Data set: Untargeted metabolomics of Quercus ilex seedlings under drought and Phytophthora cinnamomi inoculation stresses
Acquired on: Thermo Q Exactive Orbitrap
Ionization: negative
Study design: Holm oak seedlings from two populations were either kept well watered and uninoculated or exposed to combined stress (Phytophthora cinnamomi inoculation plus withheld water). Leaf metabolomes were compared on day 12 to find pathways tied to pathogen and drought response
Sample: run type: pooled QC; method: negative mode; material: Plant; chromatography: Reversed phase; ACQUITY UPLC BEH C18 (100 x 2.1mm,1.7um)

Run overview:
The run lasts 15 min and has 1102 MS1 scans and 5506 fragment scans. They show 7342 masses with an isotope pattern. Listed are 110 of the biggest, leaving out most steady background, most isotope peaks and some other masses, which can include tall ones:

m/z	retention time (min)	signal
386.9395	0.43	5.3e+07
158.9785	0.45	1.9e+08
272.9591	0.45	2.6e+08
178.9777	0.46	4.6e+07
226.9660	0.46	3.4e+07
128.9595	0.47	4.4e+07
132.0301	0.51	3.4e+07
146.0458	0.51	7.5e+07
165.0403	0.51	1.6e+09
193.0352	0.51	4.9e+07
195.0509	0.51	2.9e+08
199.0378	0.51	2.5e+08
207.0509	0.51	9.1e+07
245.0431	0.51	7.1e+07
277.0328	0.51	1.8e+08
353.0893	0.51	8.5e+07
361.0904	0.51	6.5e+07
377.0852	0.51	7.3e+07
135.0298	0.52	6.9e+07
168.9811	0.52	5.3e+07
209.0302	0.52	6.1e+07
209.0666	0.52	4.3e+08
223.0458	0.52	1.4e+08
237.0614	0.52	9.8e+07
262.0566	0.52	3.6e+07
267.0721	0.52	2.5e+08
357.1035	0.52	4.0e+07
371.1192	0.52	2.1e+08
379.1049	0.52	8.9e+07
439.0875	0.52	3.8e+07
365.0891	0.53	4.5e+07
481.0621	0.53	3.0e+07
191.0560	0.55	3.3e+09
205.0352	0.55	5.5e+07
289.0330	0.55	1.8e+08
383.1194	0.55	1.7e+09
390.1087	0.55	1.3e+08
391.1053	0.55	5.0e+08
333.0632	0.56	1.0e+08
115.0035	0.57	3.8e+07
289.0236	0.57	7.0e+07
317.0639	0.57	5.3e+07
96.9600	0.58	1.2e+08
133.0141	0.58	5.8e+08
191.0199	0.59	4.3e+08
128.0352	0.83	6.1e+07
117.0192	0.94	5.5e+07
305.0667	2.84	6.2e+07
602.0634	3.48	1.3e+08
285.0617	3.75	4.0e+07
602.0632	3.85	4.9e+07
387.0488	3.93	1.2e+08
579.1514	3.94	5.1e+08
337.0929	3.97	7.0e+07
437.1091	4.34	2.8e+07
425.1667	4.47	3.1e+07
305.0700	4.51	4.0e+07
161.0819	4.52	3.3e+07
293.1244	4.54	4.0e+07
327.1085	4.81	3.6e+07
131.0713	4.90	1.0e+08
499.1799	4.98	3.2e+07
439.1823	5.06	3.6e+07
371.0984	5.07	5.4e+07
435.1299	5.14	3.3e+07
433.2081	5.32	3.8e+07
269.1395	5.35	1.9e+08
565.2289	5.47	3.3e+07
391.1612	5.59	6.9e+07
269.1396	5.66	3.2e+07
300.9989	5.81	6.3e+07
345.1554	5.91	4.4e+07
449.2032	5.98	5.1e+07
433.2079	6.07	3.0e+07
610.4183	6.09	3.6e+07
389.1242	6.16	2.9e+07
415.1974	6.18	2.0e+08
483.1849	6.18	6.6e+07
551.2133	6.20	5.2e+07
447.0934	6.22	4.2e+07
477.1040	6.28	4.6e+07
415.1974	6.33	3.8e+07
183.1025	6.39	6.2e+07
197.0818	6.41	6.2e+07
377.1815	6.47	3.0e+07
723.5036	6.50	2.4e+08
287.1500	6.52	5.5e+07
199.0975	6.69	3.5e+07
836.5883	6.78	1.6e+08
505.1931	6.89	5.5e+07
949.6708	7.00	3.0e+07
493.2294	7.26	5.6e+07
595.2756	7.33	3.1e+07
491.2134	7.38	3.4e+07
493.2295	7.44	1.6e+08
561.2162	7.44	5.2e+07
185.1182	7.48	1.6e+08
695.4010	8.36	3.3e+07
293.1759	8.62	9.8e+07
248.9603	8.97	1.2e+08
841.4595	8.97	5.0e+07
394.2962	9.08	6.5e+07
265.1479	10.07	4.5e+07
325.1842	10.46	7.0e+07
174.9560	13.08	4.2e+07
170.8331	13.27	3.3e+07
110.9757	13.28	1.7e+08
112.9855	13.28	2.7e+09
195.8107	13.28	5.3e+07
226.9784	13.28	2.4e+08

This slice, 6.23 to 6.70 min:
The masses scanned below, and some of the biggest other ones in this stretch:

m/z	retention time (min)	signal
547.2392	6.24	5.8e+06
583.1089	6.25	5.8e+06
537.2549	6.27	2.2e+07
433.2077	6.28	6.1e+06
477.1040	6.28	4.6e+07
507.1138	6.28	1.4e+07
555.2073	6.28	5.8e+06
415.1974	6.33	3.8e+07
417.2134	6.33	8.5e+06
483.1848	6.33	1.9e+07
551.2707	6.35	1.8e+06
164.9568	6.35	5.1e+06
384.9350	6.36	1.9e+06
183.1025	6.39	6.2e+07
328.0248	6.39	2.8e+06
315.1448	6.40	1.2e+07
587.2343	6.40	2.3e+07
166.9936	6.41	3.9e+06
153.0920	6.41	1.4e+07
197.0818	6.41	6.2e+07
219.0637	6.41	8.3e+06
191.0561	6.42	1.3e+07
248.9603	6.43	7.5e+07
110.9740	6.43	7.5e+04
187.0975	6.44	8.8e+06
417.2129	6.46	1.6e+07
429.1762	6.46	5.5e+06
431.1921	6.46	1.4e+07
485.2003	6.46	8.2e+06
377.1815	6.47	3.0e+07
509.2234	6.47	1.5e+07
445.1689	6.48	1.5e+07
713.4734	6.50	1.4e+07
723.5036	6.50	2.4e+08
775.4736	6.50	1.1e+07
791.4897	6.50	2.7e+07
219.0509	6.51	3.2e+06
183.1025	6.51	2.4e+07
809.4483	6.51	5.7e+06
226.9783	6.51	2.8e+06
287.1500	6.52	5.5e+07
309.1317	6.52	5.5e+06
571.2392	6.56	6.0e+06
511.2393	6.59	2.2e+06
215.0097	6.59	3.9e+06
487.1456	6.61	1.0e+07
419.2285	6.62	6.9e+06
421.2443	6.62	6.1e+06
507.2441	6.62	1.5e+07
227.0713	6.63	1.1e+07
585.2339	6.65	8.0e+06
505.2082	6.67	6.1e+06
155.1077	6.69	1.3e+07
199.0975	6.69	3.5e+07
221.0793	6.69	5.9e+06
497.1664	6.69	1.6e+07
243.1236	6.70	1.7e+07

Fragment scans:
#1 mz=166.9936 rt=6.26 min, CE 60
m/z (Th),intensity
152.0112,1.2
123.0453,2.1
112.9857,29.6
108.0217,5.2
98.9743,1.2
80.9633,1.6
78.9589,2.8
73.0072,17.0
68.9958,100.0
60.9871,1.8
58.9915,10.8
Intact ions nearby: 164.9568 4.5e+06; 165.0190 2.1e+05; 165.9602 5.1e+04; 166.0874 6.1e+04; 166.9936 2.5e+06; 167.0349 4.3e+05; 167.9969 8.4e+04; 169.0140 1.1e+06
Likely Hexafluoro-2-propanol, OC(C(F)(F)F)C(F)(F)F (C3H2F6O, [M-H]-). Confidence 0.72.
Peak assignments:
  68.9958 CF3- (C2HF3O lost)
Structure candidates for C3H2F6O [M-H]-, most likely first:
  Hexafluoro-2-propanol, OC(C(F)(F)F)C(F)(F)F: 72%
  not listed: 28%

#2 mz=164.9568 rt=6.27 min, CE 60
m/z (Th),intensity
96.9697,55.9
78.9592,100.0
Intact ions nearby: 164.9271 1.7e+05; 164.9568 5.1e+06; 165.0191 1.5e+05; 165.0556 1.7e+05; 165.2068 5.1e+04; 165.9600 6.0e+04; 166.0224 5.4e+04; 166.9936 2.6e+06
[M+Na-2H]- of CH5O6P; best candidate, uncertain: dihydroxymethyl dihydrogen phosphate, O=P(O)(O)OC(O)O. This ion alone may not settle the call. Confidence 0.59.
Peak assignments:
  96.9697 H2O4P- (CHNaO2 lost)
  78.9592 O3P- (CH3NaO3 lost)

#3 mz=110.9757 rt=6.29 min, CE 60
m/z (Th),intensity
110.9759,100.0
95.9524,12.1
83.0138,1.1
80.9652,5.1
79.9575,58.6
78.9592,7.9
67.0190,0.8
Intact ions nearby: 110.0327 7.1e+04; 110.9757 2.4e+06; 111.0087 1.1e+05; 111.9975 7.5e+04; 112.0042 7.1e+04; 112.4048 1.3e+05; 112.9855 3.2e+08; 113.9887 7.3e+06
Reads as magnesium adduct ion (MgC3H3OS-). Confidence 0.68.

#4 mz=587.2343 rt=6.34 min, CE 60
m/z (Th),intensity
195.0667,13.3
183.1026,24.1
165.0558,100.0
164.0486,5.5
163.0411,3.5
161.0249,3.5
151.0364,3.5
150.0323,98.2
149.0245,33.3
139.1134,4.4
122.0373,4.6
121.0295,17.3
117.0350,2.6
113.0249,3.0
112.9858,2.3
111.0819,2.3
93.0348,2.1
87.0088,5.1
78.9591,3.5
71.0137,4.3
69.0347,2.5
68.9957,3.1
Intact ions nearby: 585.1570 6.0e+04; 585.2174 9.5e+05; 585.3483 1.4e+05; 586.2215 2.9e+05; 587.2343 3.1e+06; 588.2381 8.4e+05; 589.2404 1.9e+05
Ion C27H39O14-, likely [M+HCOO]- of C26H38O12; structure open. Confidence 0.99.
Peak assignments:
  195.0667 C10H11O4-
  183.1026 C10H15O3-
  165.0558 C9H9O3-
  150.0323 C8H6O3-•
  149.0245 C8H5O3-
  139.1134 C9H15O-
  121.0295 C7H5O2-
  87.0088 C3H3O3-
  71.0137 C3H3O2-
Structure candidates for C26H38O12 [M+HCOO]-, most likely first:
  C=CC(C)(O)CCC=C(C)C(=O)OCC1OC(OCC(O)C(O)c2ccc(O)c(OC)c2)C(O)C(O)C1O: 10%
  C=CC(C)(O)CCC=C(C)C(=O)OCC1OC(Oc2ccc(C(O)C(O)CO)cc2OC)C(O)C(O)C1O (in silico): 5%
  not listed: 85%

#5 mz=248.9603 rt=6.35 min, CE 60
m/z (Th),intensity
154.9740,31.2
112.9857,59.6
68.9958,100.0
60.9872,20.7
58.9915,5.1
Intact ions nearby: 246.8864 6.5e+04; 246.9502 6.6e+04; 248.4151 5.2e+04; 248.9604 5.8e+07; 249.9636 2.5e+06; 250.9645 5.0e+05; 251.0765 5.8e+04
Composition C4F6NaO4-; not identified further. This ion alone may not settle the call. Confidence 0.96.
Peak assignments:
  154.9740 C2F4NaO2- (C2F2O2 lost)
  112.9857 C2F3O2-
  68.9958 CF3-

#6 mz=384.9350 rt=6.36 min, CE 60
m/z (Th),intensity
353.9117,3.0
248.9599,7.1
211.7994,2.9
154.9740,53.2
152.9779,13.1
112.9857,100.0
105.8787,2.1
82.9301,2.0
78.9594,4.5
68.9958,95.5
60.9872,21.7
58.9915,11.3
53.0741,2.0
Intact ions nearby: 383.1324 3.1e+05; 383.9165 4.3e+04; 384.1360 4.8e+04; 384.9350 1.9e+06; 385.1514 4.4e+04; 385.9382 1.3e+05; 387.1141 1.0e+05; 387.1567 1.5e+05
Reads as inorganic or metal-containing ion. Confidence 0.80.

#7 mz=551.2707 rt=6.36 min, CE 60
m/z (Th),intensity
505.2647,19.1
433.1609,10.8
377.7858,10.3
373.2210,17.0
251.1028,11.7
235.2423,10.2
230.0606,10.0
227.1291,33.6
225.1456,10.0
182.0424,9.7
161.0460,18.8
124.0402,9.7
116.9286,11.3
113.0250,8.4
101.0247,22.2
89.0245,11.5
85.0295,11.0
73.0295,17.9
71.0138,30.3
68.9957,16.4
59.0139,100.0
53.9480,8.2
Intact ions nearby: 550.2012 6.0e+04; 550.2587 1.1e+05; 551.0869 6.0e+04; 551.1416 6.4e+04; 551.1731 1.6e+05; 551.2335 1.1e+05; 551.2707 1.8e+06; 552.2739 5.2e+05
Composition C25H43O13-; not identified further. Confidence 1.00.
Peak assignments:
  505.2647 C24H41O11- (CH2O2 lost)
  227.1291 C12H19O4-
  161.0460 C6H9O5-
  113.0250 C5H5O3-
  101.0247 C4H5O3-
  89.0245 C3H5O3-
  85.0295 C4H5O2-
  73.0295 C3H5O2-
  71.0138 C3H3O2-
  59.0139 C2H3O2-

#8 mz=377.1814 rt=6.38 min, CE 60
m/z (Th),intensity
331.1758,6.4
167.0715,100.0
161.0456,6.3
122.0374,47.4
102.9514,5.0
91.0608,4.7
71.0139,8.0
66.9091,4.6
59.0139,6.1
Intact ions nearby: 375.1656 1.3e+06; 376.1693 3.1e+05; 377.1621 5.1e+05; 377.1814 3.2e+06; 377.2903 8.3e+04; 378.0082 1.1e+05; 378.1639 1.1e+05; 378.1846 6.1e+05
Best ion formula, uncertain: C17H29O9-. Confidence 0.53.
Peak assignments:
  331.1758 C16H27O7- (CH2O2 lost)
  167.0715 C9H11O3-
  161.0456 C6H9O5-
  122.0374 C7H6O2-•
  71.0139 C3H3O2-
  59.0139 C2H3O2-

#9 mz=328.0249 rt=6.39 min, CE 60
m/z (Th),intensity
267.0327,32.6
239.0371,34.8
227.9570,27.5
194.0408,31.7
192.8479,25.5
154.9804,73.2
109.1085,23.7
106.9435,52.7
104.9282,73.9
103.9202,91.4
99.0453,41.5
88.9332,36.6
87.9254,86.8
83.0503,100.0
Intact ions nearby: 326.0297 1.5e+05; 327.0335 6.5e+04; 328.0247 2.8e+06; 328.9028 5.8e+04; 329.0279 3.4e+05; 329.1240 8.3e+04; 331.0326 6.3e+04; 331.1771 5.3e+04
Reads as inorganic or metal-containing ion. Confidence 0.80.

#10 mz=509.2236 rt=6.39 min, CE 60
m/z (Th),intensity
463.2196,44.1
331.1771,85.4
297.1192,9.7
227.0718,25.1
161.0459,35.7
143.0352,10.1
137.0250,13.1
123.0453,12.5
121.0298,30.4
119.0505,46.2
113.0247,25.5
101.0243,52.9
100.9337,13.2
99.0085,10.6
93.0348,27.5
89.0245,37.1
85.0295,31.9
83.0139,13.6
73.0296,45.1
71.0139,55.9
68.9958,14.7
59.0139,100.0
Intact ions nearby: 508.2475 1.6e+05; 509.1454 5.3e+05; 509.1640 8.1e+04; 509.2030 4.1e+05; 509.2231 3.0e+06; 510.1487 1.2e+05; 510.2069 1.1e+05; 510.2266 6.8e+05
Composition C22H37O13-; not identified further. Confidence 1.00.
Peak assignments:
  463.2196 C21H35O11- (CH2O2 lost)
  331.1771 C16H27O7-
  297.1192 C11H21O9-
  227.0718 C14H11O3-
  161.0459 C6H9O5-
  143.0352 C6H7O4-
  137.0250 C7H5O3-
  123.0453 C7H7O2-
  121.0298 C7H5O2-
  119.0505 C8H7O-
  113.0247 C5H5O3-
  101.0243 C4H5O3-
  99.0085 C4H3O3-
  93.0348 C6H5O-
  89.0245 C3H5O3-
  85.0295 C4H5O2-
  83.0139 C4H3O2-
  73.0296 C3H5O2-
  71.0139 C3H3O2-
  59.0139 C2H3O2-

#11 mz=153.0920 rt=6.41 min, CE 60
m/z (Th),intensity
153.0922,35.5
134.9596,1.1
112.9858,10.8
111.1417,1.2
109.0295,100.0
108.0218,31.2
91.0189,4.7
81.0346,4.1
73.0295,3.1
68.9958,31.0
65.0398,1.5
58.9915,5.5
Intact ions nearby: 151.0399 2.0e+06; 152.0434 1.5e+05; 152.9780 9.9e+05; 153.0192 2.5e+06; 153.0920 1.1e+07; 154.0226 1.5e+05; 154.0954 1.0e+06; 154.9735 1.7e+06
Ion C9H13O2-, likely [M-H]- of C9H14O2; structure open. Confidence 0.86.
Peak assignments:
  153.0922 C9H13O2- precursor
  109.0295 C6H5O2- (C3H8 lost)
  81.0346 C5H5O- (C4H8O lost)

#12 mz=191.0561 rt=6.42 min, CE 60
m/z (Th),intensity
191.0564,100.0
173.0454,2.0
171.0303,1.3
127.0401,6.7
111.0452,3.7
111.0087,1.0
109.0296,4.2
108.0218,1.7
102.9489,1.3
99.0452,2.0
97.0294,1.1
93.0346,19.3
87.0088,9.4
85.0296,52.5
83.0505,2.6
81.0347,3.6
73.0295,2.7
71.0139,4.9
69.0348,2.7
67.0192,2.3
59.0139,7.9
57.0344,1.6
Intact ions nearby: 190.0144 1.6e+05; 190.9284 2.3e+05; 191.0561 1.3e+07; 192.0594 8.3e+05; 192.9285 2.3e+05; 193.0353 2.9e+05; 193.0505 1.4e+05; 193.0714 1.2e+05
Neutral formula C7H12O6 ([M-H]-); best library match Quinic acid, SMILES O=C(O)C1(O)CC(O)C(O)C(O)C1. No standard was run, so an isomer is possible. Class: Organic oxygen compounds > Organooxygen compounds.
Peak assignments:
  191.0564 C7H11O6- precursor
  173.0454 C7H9O5- (H2O lost)
  127.0401 C6H7O3- (CH2O2 + H2O lost)
  111.0452 C6H7O2- (CH4O4 lost)
  109.0296 C6H5O2-
  99.0452 C5H7O2- (C2H4O4 lost)
  97.0294 C5H5O2- (C2H6O4 lost)
  93.0346 C6H5O-
  87.0088 C3H3O3-
  85.0296 C4H5O2-
  83.0505 C5H7O-
  81.0347 C5H5O-
  73.0295 C3H5O2-
  71.0139 C3H3O2-
  69.0348 C4H5O-
  67.0192 C4H3O-
  59.0139 C2H3O2- acetate or sugar cross-ring ion
  57.0344 C3H5O-

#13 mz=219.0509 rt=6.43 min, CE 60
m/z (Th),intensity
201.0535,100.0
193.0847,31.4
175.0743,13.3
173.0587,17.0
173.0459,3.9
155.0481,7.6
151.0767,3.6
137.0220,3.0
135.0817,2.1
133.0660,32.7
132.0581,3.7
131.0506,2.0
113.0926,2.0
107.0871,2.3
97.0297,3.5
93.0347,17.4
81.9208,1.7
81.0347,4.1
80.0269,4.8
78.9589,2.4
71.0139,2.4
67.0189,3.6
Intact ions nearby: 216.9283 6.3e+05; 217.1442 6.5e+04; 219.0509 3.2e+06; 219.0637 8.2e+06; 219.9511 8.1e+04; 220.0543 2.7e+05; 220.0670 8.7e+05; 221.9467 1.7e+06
Composition C8H11O7-; not identified further. Some main peaks are unassigned, so the spectrum may be mixed. The spectrum may be mixed.

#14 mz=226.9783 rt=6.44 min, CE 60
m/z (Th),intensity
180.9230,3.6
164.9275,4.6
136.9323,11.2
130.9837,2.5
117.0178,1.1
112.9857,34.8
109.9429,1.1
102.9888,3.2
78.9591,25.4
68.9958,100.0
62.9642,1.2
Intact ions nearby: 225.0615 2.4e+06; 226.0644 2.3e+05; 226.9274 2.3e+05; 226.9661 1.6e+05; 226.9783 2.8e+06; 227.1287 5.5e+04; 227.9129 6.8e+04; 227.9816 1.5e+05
Composition C4HF6O4-; not identified further. Confidence 0.98. Class: Carboxylic acids and derivatives.
Peak assignments:
  112.9857 C2F3O2-
  68.9958 CF3-

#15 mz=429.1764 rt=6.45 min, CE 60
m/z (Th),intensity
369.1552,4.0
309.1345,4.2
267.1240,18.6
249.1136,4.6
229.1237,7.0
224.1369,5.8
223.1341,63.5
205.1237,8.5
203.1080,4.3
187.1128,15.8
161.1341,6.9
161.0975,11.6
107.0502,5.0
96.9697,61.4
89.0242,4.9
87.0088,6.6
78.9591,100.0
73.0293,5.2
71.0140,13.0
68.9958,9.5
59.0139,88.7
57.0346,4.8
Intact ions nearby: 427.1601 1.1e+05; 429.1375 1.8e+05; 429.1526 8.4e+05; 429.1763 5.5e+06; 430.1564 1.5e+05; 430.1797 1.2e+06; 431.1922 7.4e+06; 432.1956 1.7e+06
Ion C20H29O10-, likely [M-H]- of C20H30O10; structure open. Confidence 0.86.
Peak assignments:
  369.1552 C18H25O8- (C2H4O2 lost)
  309.1345 C16H21O6-
  267.1240 C14H19O5-
  249.1136 C14H17O4-
  229.1237 C15H17O2-
  223.1341 C13H19O3-
  205.1237 C13H17O2-
  203.1080 C13H15O2-
  187.1128 C13H15O-
  161.1341 C12H17-
  161.0975 C11H13O-
  107.0502 C7H7O-
  89.0242 C3H5O3-
  87.0088 C3H3O3-
  73.0293 C3H5O2-
  71.0140 C3H3O2-
  59.0139 C2H3O2-
  57.0346 C3H5O-

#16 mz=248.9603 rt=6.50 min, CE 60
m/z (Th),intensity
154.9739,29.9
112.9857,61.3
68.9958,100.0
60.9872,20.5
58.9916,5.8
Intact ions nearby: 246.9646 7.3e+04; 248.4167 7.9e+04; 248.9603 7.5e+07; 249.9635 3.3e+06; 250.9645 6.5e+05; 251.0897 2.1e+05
Composition C4F6NaO4-; not identified further. This ion alone may not settle the call. Confidence 0.96.
Peak assignments:
  154.9739 C2F4NaO2- (C2F2O2 lost)
  112.9857 C2F3O2-
  68.9958 CF3-

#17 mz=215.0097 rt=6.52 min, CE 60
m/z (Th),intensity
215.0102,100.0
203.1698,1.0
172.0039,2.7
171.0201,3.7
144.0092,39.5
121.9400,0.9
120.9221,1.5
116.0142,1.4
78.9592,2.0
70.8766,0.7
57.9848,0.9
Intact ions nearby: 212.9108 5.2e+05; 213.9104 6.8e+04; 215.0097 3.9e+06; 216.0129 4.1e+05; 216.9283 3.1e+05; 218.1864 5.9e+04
Ion C10H3N2O4-, likely [M-H]- of C10H4N2O4; structure open. Confidence 0.99.
Structure candidates for C10H4N2O4 [M-H]-, most likely first:
  pyrrolo[3,4-f]isoindole-1,3,5,7-tetrone, O=c1[nH]c(=O)c2cc3c(=O)[nH]c(=O)c3cc12: 49%
  pyrrolo[3,4-e]isoindole-1,3,6,8-tetrone, O=c1[nH]c(=O)c2c1ccc1c(=O)[nH]c(=O)c12: 11%
  3,5-diiminofuro[3,4-f][2]benzofuran-1,7-dione, N=c1oc(=O)c2cc3c(=O)oc(=N)c3cc12: 4%
  not listed: 36%

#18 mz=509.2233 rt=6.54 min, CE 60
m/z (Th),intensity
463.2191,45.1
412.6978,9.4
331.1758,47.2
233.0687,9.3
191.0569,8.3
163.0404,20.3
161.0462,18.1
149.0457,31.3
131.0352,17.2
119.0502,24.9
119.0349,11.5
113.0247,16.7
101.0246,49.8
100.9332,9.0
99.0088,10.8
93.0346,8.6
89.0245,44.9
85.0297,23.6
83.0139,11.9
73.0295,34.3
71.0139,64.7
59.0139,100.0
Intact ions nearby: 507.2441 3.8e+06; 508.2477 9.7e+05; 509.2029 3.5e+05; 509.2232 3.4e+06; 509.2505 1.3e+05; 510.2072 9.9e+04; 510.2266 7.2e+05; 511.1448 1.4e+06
Composition C22H37O13-; not identified further. Confidence 1.00.
Peak assignments:
  463.2191 C21H35O11- (CH2O2 lost)
  331.1758 C16H27O7-
  191.0569 C7H11O6-
  163.0404 C9H7O3-
  161.0462 C6H9O5-
  149.0457 C5H9O5-
  131.0352 C5H7O4-
  119.0502 C8H7O-
  119.0349 C4H7O4-
  113.0247 C5H5O3-
  101.0246 C4H5O3-
  99.0088 C4H3O3-
  93.0346 C6H5O-
  89.0245 C3H5O3-
  85.0297 C4H5O2-
  83.0139 C4H3O2-
  73.0295 C3H5O2-
  71.0139 C3H3O2-
  59.0139 C2H3O2-

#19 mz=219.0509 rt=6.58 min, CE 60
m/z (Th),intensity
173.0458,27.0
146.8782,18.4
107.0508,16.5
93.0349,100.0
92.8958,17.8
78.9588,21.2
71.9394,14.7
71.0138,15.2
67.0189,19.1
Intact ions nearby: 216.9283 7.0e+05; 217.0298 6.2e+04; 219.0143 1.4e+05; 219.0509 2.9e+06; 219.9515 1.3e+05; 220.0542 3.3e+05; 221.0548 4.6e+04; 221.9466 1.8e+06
Composition C8H11O7-; not identified further. Confidence 1.00.
Peak assignments:
  173.0458 C7H9O5- (CH2O2 lost)
  107.0508 C7H7O-
  93.0349 C6H5O-
  71.0138 C3H3O2-
  67.0189 C4H3O-

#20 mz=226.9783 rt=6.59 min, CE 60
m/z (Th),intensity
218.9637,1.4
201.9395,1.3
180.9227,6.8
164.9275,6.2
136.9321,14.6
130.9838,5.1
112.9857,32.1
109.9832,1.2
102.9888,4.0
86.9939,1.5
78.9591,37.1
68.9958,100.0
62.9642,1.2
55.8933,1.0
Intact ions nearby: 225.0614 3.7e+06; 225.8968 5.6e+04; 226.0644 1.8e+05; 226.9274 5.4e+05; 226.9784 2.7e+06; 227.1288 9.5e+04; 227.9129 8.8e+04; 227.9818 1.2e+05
Composition C4HF6O4-; not identified further. Confidence 0.98. Class: Carboxylic acids and derivatives.
Peak assignments:
  112.9857 C2F3O2-
  68.9958 CF3-

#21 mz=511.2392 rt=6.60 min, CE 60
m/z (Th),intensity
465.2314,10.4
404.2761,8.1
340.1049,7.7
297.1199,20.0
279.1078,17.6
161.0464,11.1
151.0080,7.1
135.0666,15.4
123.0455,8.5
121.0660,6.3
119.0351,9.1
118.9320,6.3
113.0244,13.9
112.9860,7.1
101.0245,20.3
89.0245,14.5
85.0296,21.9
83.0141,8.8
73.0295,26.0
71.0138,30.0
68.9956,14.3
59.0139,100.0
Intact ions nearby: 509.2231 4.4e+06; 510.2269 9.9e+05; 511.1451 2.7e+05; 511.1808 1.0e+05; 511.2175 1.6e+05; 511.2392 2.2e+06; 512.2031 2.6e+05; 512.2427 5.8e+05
Composition C22H39O13-; not identified further. Confidence 1.00.
Peak assignments:
  297.1199 C11H21O9-
  161.0464 C6H9O5-
  135.0666 C5H11O4-
  123.0455 C7H7O2-
  121.0660 C8H9O-
  119.0351 C4H7O4-
  113.0244 C5H5O3-
  101.0245 C4H5O3-
  89.0245 C3H5O3-
  85.0296 C4H5O2-
  83.0141 C4H3O2-
  73.0295 C3H5O2-
  71.0138 C3H3O2-
  59.0139 C2H3O2-

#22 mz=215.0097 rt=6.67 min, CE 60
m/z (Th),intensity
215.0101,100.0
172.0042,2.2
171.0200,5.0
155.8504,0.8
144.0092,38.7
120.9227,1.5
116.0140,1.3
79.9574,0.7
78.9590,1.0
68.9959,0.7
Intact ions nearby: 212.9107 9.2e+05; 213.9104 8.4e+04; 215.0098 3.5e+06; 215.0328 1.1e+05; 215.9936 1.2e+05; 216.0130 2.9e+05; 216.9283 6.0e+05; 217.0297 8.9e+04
Ion C10H3N2O4-, likely [M-H]- of C10H4N2O4; structure open. Confidence 0.99.
Structure candidates for C10H4N2O4 [M-H]-, most likely first:
  pyrrolo[3,4-f]isoindole-1,3,5,7-tetrone, O=c1[nH]c(=O)c2cc3c(=O)[nH]c(=O)c3cc12: 49%
  pyrrolo[3,4-e]isoindole-1,3,6,8-tetrone, O=c1[nH]c(=O)c2c1ccc1c(=O)[nH]c(=O)c12: 11%
  3,5-diiminofuro[3,4-f][2]benzofuran-1,7-dione, N=c1oc(=O)c2cc3c(=O)oc(=N)c3cc12: 4%
  not listed: 36%

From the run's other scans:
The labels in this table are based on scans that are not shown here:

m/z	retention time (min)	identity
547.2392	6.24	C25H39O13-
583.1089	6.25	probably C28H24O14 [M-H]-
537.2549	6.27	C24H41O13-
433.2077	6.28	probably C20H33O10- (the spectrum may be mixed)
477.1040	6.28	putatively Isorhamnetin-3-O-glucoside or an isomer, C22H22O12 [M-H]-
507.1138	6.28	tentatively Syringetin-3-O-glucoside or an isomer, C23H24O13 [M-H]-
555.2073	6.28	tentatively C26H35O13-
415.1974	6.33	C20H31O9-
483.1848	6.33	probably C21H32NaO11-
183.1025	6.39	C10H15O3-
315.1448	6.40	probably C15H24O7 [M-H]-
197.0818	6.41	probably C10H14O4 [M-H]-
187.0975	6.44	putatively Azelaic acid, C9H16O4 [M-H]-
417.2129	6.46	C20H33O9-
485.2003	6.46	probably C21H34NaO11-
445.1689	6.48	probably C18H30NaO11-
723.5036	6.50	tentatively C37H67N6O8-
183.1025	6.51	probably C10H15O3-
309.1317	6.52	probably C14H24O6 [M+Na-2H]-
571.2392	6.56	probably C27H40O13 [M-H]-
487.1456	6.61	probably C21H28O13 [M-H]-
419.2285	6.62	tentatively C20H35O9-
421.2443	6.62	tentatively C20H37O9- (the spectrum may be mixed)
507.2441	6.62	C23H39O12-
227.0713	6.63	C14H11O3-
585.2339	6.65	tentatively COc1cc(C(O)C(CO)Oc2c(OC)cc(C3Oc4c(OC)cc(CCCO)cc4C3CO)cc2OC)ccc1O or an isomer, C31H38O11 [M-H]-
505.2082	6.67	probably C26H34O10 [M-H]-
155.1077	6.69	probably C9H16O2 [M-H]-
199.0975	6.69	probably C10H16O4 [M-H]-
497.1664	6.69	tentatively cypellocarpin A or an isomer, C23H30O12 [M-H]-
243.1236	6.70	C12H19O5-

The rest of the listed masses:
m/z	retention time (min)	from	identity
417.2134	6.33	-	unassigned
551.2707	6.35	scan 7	C25H43O13-
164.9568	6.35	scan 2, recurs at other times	tentatively dihydroxymethyl dihydrogen phosphate, CH5O6P [M+Na-2H]- (perhaps background, or a peak's tail)
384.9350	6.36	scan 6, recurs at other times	probably an inorganic or metal-containing ion (perhaps background, or a peak's tail)
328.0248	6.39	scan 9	probably an inorganic or metal-containing ion
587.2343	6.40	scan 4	probably C26H38O12 [M+HCOO]-
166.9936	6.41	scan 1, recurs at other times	likely Hexafluoro-2-propanol, C3H2F6O [M-H]- (perhaps background, or a peak's tail)
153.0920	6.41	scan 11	probably C9H14O2 [M-H]-
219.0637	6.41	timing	probably [M+Na-2H]- of the molecule that gives 197.0818 (C10H14O4)
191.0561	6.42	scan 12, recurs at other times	putatively Quinic acid, C7H12O6 [M-H]- (perhaps background, or a peak's tail)
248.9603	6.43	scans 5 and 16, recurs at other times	probably C4F6NaO4- (perhaps background, or a peak's tail)
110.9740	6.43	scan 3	probably a magnesium adduct ion
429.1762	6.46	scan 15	probably C20H30O10 [M-H]-
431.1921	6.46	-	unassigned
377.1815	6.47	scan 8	tentatively C17H29O9-
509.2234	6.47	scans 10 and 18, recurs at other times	C22H37O13- (perhaps background, or a peak's tail)
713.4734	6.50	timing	probably [M+Cl]- of the molecule that gives 723.5036 (tentatively C36H66N6O6)
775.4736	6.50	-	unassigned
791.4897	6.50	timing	probably [M+HCOO+HCOONa]- of the molecule that gives 723.5036 (tentatively C36H66N6O6)
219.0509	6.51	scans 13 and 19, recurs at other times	probably C8H11O7- (the spectrum may be mixed) (perhaps background, or a peak's tail)
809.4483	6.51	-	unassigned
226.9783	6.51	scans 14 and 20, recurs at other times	C4HF6O4- (perhaps background, or a peak's tail)
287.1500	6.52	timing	probably [M-H]- of the molecule that gives 309.1317 (C14H24O6)
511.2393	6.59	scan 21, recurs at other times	C22H39O13- (perhaps background, or a peak's tail)
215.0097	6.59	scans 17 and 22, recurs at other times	probably C10H4N2O4 [M-H]- (perhaps background, or a peak's tail)
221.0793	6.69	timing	probably [M+Na-2H]- of the molecule that gives 199.0975 (C10H16O4)

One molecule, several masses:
- At 6.41 min, 2 masses probably come from one molecule, C10H14O4: 197.0818 [M-H]- and 219.0637 [M+Na-2H]-.
- At 6.50 min, 3 masses probably come from one molecule, C36H66N6O6: 723.5036 [M+HCOO]-, 713.4734 [M+Cl]- and 791.4897 [M+HCOO+HCOONa]-.
- At 6.52 min, 2 masses probably come from one molecule, C14H24O6: 309.1317 [M+Na-2H]- and 287.1500 [M-H]-.
- At 6.69 min, 2 masses probably come from one molecule, C10H16O4: 199.0975 [M-H]- and 221.0793 [M+Na-2H]-.